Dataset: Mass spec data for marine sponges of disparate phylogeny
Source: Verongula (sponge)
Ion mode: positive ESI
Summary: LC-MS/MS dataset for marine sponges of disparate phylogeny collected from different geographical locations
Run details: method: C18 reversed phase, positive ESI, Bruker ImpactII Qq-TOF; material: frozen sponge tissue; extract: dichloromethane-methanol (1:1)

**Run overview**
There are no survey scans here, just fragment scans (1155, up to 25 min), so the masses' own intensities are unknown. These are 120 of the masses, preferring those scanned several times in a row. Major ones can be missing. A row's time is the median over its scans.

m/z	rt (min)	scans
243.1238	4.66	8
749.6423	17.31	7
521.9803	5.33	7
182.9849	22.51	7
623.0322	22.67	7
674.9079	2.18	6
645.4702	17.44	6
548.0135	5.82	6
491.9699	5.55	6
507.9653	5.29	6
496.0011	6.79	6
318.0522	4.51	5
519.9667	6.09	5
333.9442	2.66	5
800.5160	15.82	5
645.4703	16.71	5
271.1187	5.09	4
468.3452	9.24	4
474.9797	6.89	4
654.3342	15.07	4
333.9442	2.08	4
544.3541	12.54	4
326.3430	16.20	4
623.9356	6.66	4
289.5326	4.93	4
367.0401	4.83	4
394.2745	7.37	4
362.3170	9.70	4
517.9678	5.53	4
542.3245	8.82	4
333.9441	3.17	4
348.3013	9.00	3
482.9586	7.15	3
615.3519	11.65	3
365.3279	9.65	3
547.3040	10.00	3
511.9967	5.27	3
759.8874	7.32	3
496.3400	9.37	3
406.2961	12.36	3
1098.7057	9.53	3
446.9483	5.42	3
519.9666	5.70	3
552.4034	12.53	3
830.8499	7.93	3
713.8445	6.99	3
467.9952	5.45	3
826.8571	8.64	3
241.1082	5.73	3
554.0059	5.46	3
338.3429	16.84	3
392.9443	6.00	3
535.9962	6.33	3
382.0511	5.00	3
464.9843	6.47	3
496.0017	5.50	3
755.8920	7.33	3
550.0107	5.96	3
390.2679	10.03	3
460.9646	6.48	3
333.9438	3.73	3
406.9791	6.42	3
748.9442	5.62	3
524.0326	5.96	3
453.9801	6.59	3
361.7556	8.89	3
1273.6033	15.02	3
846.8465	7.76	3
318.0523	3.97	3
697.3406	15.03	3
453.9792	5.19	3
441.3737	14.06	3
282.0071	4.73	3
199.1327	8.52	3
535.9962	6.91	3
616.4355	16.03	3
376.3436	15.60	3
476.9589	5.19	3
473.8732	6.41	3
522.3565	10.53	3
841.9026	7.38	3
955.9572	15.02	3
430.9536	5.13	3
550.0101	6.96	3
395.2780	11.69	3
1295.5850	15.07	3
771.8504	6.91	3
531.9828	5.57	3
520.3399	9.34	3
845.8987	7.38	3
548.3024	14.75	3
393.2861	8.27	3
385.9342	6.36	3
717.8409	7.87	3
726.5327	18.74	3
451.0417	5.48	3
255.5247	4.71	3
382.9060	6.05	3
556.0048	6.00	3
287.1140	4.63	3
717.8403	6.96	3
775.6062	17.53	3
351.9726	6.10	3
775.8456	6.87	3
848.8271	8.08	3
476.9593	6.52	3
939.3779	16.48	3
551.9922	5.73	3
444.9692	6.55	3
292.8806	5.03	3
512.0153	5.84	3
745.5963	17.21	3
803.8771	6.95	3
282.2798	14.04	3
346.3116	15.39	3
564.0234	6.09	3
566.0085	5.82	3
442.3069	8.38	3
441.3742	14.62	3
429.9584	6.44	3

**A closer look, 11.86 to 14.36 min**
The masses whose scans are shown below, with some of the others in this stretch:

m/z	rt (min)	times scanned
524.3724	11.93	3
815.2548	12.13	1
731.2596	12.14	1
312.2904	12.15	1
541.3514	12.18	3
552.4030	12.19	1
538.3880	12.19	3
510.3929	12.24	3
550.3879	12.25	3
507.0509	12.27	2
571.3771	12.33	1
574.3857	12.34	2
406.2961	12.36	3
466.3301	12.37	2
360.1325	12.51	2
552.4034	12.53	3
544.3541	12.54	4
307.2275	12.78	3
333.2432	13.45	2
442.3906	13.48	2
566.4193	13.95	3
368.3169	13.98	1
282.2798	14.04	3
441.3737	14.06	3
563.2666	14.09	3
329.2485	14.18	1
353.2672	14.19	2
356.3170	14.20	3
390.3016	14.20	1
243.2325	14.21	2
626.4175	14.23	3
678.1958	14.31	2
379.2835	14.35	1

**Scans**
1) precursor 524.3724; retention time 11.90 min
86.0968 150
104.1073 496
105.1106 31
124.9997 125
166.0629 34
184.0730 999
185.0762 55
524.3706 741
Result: LPC 18:0, C26H54NO7P, [M+H]+; lysophosphatidylcholine by its class-specific fragments.
Annotated peaks: 86.0968 C5H12N+ | 104.1073 C5H14NO+ | 124.9997 C2H6O4P+ | 184.0730 C5H15NO4P+ | 524.3706 precursor

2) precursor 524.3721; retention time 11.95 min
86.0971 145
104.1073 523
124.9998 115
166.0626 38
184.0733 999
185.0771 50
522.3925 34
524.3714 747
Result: Lipid: LPC 18:0 (C26H54NO7P, [M+H]+). Branching and the place of the chain on the backbone are not determined.
Annotated peaks: 86.0971 C5H12N+ | 104.1073 C5H14NO+ | 124.9998 C2H6O4P+ | 184.0733 C5H15NO4P+ | 524.3714 precursor

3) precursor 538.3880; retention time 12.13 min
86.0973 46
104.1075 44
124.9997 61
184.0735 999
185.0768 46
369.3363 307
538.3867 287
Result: Fragments are those of a lysophosphatidylcholine. Mass fits LPC 19:0, C27H56NO7P, as [M+H]+. Branching and the place of the chain on the backbone are not determined.
Annotated peaks: 86.0973 C5H12N+ | 104.1075 C5H14NO+ | 124.9997 C2H6O4P+ | 184.0735 C5H15NO4P+ | 369.3363 C23H45O3+ | 538.3867 precursor

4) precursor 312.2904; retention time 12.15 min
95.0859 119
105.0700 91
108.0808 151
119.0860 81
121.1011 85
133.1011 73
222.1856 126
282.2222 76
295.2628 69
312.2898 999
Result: Composition C19H38NO2+; not identified further. Estimated probability 0.95.
Annotated peaks: 95.0859 C7H11+ | 105.0700 C8H9+ | 108.0808 C7H10N+ | 119.0860 C9H11+ | 121.1011 C9H13+ | 133.1011 C10H13+ | 295.2628 C19H35O2+ loss of NH3 | 312.2898 precursor

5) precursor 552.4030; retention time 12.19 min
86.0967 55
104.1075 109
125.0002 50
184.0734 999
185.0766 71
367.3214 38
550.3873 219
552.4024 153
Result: [M+H]+ of LPC 20:0, C28H58NO7P (rule-based lipid annotation).
Annotated peaks: 86.0967 C5H12N+ | 104.1075 C5H14NO+ | 125.0002 C2H6O4P+ | 184.0734 C5H15NO4P+ | 552.4024 precursor

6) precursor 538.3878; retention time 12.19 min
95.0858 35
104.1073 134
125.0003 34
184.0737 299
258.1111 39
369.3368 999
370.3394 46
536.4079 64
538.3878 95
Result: Likely formula C27H56NO7P ([M+H]+, ion C27H57NO7P+). Estimated probability 0.96. Class: Glycerophospholipids.
Annotated peaks: 104.1073 C5H14NO+ | 184.0737 C5H15NO4P+ | 369.3368 C23H45O3+ | 538.3878 precursor

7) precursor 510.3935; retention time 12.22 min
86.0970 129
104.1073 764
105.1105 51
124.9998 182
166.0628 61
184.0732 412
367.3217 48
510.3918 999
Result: Lipid LPC O-18:0 (C26H56NO6P, [M+H]+), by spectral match.
Annotated peaks: 86.0970 C5H12N+ | 104.1073 C5H14NO+ | 124.9998 C2H6O4P+ | 166.0628 C5H13NO3P+ | 184.0732 C5H15NO4P+ | 510.3918 precursor

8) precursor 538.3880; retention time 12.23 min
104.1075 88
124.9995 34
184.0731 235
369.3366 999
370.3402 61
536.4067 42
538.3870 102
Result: Likely formula C27H56NO7P ([M+H]+, ion C27H57NO7P+). Estimated probability 0.95. Class: Glycerophospholipids.
Annotated peaks: 104.1075 C5H14NO+ | 184.0731 C5H15NO4P+ | 369.3366 C23H45O3+ | 538.3870 precursor

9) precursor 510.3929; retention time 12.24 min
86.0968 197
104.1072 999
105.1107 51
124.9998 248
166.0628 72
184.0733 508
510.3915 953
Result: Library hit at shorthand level: LPC O-18:0 | C26H56NO6P | [M+H]+. The spectrum gives chain length, not branching or attachment site.
Annotated peaks: 86.0968 C5H12N+ | 104.1072 C5H14NO+ | 124.9998 C2H6O4P+ | 166.0628 C5H13NO3P+ | 184.0733 C5H15NO4P+ | 510.3915 precursor

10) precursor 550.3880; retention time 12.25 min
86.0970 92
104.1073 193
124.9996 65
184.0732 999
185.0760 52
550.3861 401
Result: lysophosphatidylcholine; LPC 20:1; C28H56NO7P; [M+H]+. The chain is known only by its carbons and double bonds.
Annotated peaks: 86.0970 C5H12N+ | 104.1073 C5H14NO+ | 124.9996 C2H6O4P+ | 184.0732 C5H15NO4P+ | 550.3861 precursor

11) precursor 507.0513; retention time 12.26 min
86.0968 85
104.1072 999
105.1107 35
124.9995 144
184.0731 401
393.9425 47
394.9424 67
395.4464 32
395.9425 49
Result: Fragments with one fitting formula: 104.1072 C5H14NO+, 86.0968 C5H12N+.

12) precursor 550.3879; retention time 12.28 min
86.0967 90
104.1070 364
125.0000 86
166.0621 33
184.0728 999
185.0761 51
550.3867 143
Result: [M+H]+ of LPC 20:1, C28H56NO7P (rule-based lipid annotation). The chain is known only by its carbons and double bonds.
Annotated peaks: 86.0967 C5H12N+ | 104.1070 C5H14NO+ | 125.0000 C2H6O4P+ | 184.0728 C5H15NO4P+ | 550.3867 precursor

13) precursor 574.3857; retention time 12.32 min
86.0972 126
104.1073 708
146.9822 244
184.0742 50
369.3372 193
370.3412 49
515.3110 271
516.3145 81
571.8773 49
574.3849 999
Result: Likely formula C28H58NO7P ([M+Na]+, ion C28H58NNaO7P+). Estimated probability 0.97.
Annotated peaks: 86.0972 C5H12N+ | 104.1073 C5H14NO+ | 146.9822 C2H5NaO4P+ | 369.3372 C23H45O3+ | 515.3110 C25H49NaO7P+ loss of C3H9N | 574.3849 precursor

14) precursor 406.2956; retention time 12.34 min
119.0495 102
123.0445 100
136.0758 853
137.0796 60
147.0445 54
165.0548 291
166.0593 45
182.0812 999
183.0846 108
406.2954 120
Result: C24H39NO4, seen as [M+H]+. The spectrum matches Tyr-C15:0, CCCCCCCCCCCCCCC(=O)NC(Cc1ccc(O)cc1)C(=O)O (MSI level 2). Chain isomers are possible. (Organic acids and derivatives > Carboxylic acids and derivatives).
Annotated peaks: 119.0495 C8H7O+ | 123.0445 C7H7O2+ | 136.0758 C8H10NO+ | 147.0445 C9H7O2+ | 165.0548 C9H9O3+ | 182.0812 C9H12NO3+ | 406.2954 precursor

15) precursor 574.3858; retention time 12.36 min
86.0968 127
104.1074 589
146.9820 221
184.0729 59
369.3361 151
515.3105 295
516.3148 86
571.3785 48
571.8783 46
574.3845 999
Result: Likely formula C28H58NO7P ([M+Na]+, ion C28H58NNaO7P+). Estimated probability 0.97. Class: Glycerophospholipids.
Annotated peaks: 86.0968 C5H12N+ | 104.1074 C5H14NO+ | 146.9820 C2H5NaO4P+ | 369.3361 C23H45O3+ | 515.3105 C25H49NaO7P+ loss of C3H9N | 574.3845 precursor

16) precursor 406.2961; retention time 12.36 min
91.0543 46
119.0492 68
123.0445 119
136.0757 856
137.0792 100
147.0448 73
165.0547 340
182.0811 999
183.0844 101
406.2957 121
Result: Level 2: Tyr-C15:0 | C24H39NO4 | [M+H]+ | C(CCCCCCC)CCCCCCC(=O)NC(Cc1ccc(O)cc1)C(=O)O Chain isomers are possible. Class: Organic acids and derivatives / Carboxylic acids and derivatives.
Annotated peaks: 91.0543 C7H7+ | 119.0492 C8H7O+ | 123.0445 C7H7O2+ | 136.0757 C8H10NO+ | 147.0448 C9H7O2+ | 165.0547 C9H9O3+ | 182.0811 C9H12NO3+ | 406.2957 precursor

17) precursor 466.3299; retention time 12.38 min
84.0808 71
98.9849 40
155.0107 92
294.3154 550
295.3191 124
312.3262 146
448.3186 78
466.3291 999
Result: Likely formula C23H48NO6P ([M+H]+, ion C23H49NO6P+). Estimated probability 0.97. Class: Glycerophospholipids.
Annotated peaks: 84.0808 C5H10N+ | 98.9849 H4O4P+ | 155.0107 C3H8O5P+ | 294.3154 C20H40N+ | 312.3262 C20H42NO+ | 448.3186 C23H47NO5P+ loss of H2O | 466.3291 precursor
Ranked candidates for C23H48NO6P [M+H]+: CCCCCCCCC=CCCCCCCCCNCCOP(=O)(O)OCC(O)CO (in silico): 0.09 | other: 0.91

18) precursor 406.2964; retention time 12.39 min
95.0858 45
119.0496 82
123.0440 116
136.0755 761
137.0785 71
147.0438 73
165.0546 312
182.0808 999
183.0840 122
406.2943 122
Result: Level 2: Tyr-C15:0 | C24H39NO4 | [M+H]+ | C(CCCCCCCCCCCC)CC(=O)NC(Cc1ccc(O)cc1)C(=O)O Chain, branch and double-bond positions are not determined.
Annotated peaks: 95.0858 C7H11+ | 119.0496 C8H7O+ | 123.0440 C7H7O2+ | 136.0755 C8H10NO+ | 147.0438 C9H7O2+ | 165.0546 C9H9O3+ | 182.0808 C9H12NO3+ | 406.2943 precursor

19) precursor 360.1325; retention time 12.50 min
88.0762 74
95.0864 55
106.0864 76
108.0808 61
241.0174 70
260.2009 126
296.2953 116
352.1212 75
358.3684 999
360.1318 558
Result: Fragments with one fitting formula: 108.0808 C7H10N+, 106.0864 C4H12NO2+, 95.0864 C7H11+, 88.0762 C4H10NO+.

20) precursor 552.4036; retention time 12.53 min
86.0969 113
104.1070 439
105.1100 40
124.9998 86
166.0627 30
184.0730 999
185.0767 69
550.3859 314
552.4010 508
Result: Lipid: LPC 20:0 (C28H58NO7P, [M+H]+). The spectrum gives chain length, not branching or attachment site.
Annotated peaks: 86.0969 C5H12N+ | 104.1070 C5H14NO+ | 124.9998 C2H6O4P+ | 184.0730 C5H15NO4P+ | 552.4010 precursor

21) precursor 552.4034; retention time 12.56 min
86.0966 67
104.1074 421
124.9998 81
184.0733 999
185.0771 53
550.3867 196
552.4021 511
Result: Lipid: LPC 20:0 (C28H58NO7P, [M+H]+). The spectrum gives chain length, not branching or attachment site.
Annotated peaks: 86.0966 C5H12N+ | 104.1074 C5H14NO+ | 124.9998 C2H6O4P+ | 184.0733 C5H15NO4P+ | 552.4021 precursor

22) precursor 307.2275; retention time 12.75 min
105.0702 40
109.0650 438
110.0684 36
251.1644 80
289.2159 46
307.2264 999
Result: Composition C19H31O3+; not identified further. Estimated probability 0.99.
Annotated peaks: 105.0702 C8H9+ | 109.0650 C7H9O+ | 251.1644 C15H23O3+ loss of C4H8 | 289.2159 C19H29O2+ loss of H2O | 307.2264 precursor

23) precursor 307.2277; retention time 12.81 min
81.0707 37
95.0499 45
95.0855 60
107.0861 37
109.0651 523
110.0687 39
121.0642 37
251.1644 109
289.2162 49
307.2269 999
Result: Composition C19H31O3+; not identified further. Estimated probability 0.99.
Annotated peaks: 81.0707 C6H9+ | 95.0499 C6H7O+ | 95.0855 C7H11+ | 107.0861 C8H11+ | 109.0651 C7H9O+ | 121.0642 C8H9O+ | 251.1644 C15H23O3+ loss of C4H8 | 289.2162 C19H29O2+ loss of H2O | 307.2269 precursor

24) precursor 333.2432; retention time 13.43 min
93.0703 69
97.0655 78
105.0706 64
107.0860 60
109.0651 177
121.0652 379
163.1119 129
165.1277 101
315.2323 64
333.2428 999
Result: Likely formula C21H32O3 ([M+H]+, ion C21H33O3+). Estimated probability 0.73.
Annotated peaks: 93.0703 C7H9+ | 97.0655 C6H9O+ | 105.0706 C8H9+ | 107.0860 C8H11+ | 109.0651 C7H9O+ | 121.0652 C8H9O+ | 163.1119 C11H15O+ | 165.1277 C11H17O+ | 315.2323 C21H31O2+ loss of H2O | 333.2428 precursor

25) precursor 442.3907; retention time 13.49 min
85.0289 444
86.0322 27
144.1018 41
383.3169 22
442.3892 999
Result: Composition C26H52NO4+; not identified further. Estimated probability 1.00. Class: Fatty Acyls.
Annotated peaks: 85.0289 C4H5O2+ | 144.1018 C7H14NO2+ | 383.3169 C23H43O4+ loss of C3H9N | 442.3892 precursor

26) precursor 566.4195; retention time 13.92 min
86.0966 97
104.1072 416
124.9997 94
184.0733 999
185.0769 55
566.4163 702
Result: lysophosphatidylcholine; LPC 21:0; C29H60NO7P; [M+H]+. Branching and the place of the chain on the backbone are not determined.
Annotated peaks: 86.0966 C5H12N+ | 104.1072 C5H14NO+ | 124.9997 C2H6O4P+ | 184.0733 C5H15NO4P+ | 566.4163 precursor

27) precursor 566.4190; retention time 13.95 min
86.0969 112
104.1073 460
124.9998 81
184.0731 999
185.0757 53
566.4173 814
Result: Fragments are those of a lysophosphatidylcholine. Mass fits LPC 21:0, C29H60NO7P, as [M+H]+. Branching and the place of the chain on the backbone are not determined.
Annotated peaks: 86.0969 C5H12N+ | 104.1073 C5H14NO+ | 124.9998 C2H6O4P+ | 184.0731 C5H15NO4P+ | 566.4173 precursor

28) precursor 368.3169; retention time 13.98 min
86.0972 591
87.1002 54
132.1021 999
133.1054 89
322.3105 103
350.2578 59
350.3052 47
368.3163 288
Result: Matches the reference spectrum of FA 16:1 amide of leucine: C22H41NO3, ion [M+H]+. Double-bond position and branching are not determined.
Annotated peaks: 86.0972 C5H12N+ | 132.1021 C6H14NO2+ | 322.3105 C21H40NO+ loss of CH2O2 | 350.3052 C22H40NO2+ loss of H2O | 368.3163 precursor

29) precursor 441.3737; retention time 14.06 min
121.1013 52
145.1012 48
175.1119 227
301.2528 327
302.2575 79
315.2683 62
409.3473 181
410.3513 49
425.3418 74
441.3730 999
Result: Composition C30H49O2+; not identified further. Estimated probability 0.99.
Annotated peaks: 121.1013 C9H13+ | 145.1012 C11H13+ | 175.1119 C12H15O+ | 301.2528 C21H33O+ | 315.2683 C22H35O+ | 409.3473 C29H45O+ loss of CH4O | 425.3418 C29H45O2+ loss of CH4 | 441.3730 precursor

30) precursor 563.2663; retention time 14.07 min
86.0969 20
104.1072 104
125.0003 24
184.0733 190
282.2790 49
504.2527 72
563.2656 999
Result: Fragments with one fitting formula: 104.1072 C5H14NO+, 86.0969 C5H12N+.

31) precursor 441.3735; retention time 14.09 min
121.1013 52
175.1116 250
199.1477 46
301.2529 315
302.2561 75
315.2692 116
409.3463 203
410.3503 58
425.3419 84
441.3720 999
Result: Composition C30H49O2+; not identified further. Estimated probability 0.99.
Annotated peaks: 121.1013 C9H13+ | 175.1116 C12H15O+ | 199.1477 C15H19+ | 301.2529 C21H33O+ | 315.2692 C22H35O+ | 409.3463 C29H45O+ loss of CH4O | 425.3419 C29H45O2+ loss of CH4 | 441.3720 precursor

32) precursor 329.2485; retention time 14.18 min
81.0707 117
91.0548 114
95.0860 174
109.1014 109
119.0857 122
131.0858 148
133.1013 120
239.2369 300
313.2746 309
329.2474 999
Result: Composition C22H33O2+; not identified further. Estimated probability 1.00.
Annotated peaks: 81.0707 C6H9+ | 91.0548 C7H7+ | 95.0860 C7H11+ | 109.1014 C8H13+ | 119.0857 C9H11+ | 131.0858 C10H11+ | 133.1013 C10H13+ | 329.2474 precursor

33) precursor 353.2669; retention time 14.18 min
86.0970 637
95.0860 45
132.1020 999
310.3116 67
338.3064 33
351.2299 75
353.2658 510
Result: Fragments with one fitting formula: 86.0970 C5H12N+.

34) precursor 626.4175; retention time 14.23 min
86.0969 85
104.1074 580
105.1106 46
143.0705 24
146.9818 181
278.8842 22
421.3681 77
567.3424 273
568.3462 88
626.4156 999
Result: Probably LPC 24:2, C32H62NO7P, as [M+Na]+. Estimated probability 0.88.
Annotated peaks: 86.0969 C5H12N+ | 104.1074 C5H14NO+ | 143.0705 C7H11O3+ | 146.9818 C2H5NaO4P+ | 567.3424 C29H53NaO7P+ loss of C3H9N | 626.4156 precursor

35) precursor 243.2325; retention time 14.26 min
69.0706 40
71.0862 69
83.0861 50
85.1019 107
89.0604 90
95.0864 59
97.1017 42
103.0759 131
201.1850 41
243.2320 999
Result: Ion C15H31O2+; neutral C15H30O2, RDBE 1; structure open.
Annotated peaks: 69.0706 C5H9+ | 71.0862 C5H11+ | 83.0861 C6H11+ | 85.1019 C6H13+ | 95.0864 C7H11+ | 97.1017 C7H13+ | 103.0759 C5H11O2+ | 201.1850 C12H25O2+ loss of C3H6 | 243.2320 precursor

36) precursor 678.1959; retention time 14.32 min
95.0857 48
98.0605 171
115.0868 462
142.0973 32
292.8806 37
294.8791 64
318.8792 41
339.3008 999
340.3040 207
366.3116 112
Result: Fragments with one fitting formula: 115.0868 C5H11N2O+, 98.0605 C5H8NO+.

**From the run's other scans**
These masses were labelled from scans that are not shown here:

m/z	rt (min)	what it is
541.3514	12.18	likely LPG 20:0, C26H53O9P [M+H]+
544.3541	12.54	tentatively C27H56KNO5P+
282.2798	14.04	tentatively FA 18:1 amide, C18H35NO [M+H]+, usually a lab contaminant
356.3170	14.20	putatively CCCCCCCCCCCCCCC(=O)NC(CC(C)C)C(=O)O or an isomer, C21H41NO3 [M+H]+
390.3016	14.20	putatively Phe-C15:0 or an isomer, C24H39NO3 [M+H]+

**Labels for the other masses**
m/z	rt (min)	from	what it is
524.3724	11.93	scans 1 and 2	LPC 18:0, C26H54NO7P [M+H]+
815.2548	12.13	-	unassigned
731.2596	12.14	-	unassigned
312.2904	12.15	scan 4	C19H38NO2+
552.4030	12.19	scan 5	LPC 20:0, C28H58NO7P [M+H]+
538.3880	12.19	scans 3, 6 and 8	LPC 19:0, C27H56NO7P [M+H]+
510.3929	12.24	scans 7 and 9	putatively LPC O-18:0, C26H56NO6P [M+H]+
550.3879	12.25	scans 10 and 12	LPC 20:1, C28H56NO7P [M+H]+
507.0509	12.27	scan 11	unassigned
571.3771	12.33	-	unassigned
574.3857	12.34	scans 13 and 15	probably C28H58NO7P [M+Na]+
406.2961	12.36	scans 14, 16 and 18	putatively Tyr-C15:0 or an isomer, C24H39NO4 [M+H]+
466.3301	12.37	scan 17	probably C23H48NO6P [M+H]+
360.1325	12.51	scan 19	unassigned
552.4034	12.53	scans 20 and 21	LPC 20:0, C28H58NO7P [M+H]+
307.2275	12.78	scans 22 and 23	C19H31O3+
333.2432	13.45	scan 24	probably C21H32O3 [M+H]+
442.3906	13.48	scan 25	C26H52NO4+
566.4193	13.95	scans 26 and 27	LPC 21:0, C29H60NO7P [M+H]+
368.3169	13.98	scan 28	putatively FA 16:1 amide of leucine, C22H41NO3 [M+H]+
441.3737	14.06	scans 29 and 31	C30H49O2+
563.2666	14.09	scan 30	unassigned
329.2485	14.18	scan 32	C22H33O2+
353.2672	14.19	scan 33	unassigned
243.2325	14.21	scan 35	C15H31O2+
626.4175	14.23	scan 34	likely LPC 24:2, C32H62NO7P [M+Na]+
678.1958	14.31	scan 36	unassigned
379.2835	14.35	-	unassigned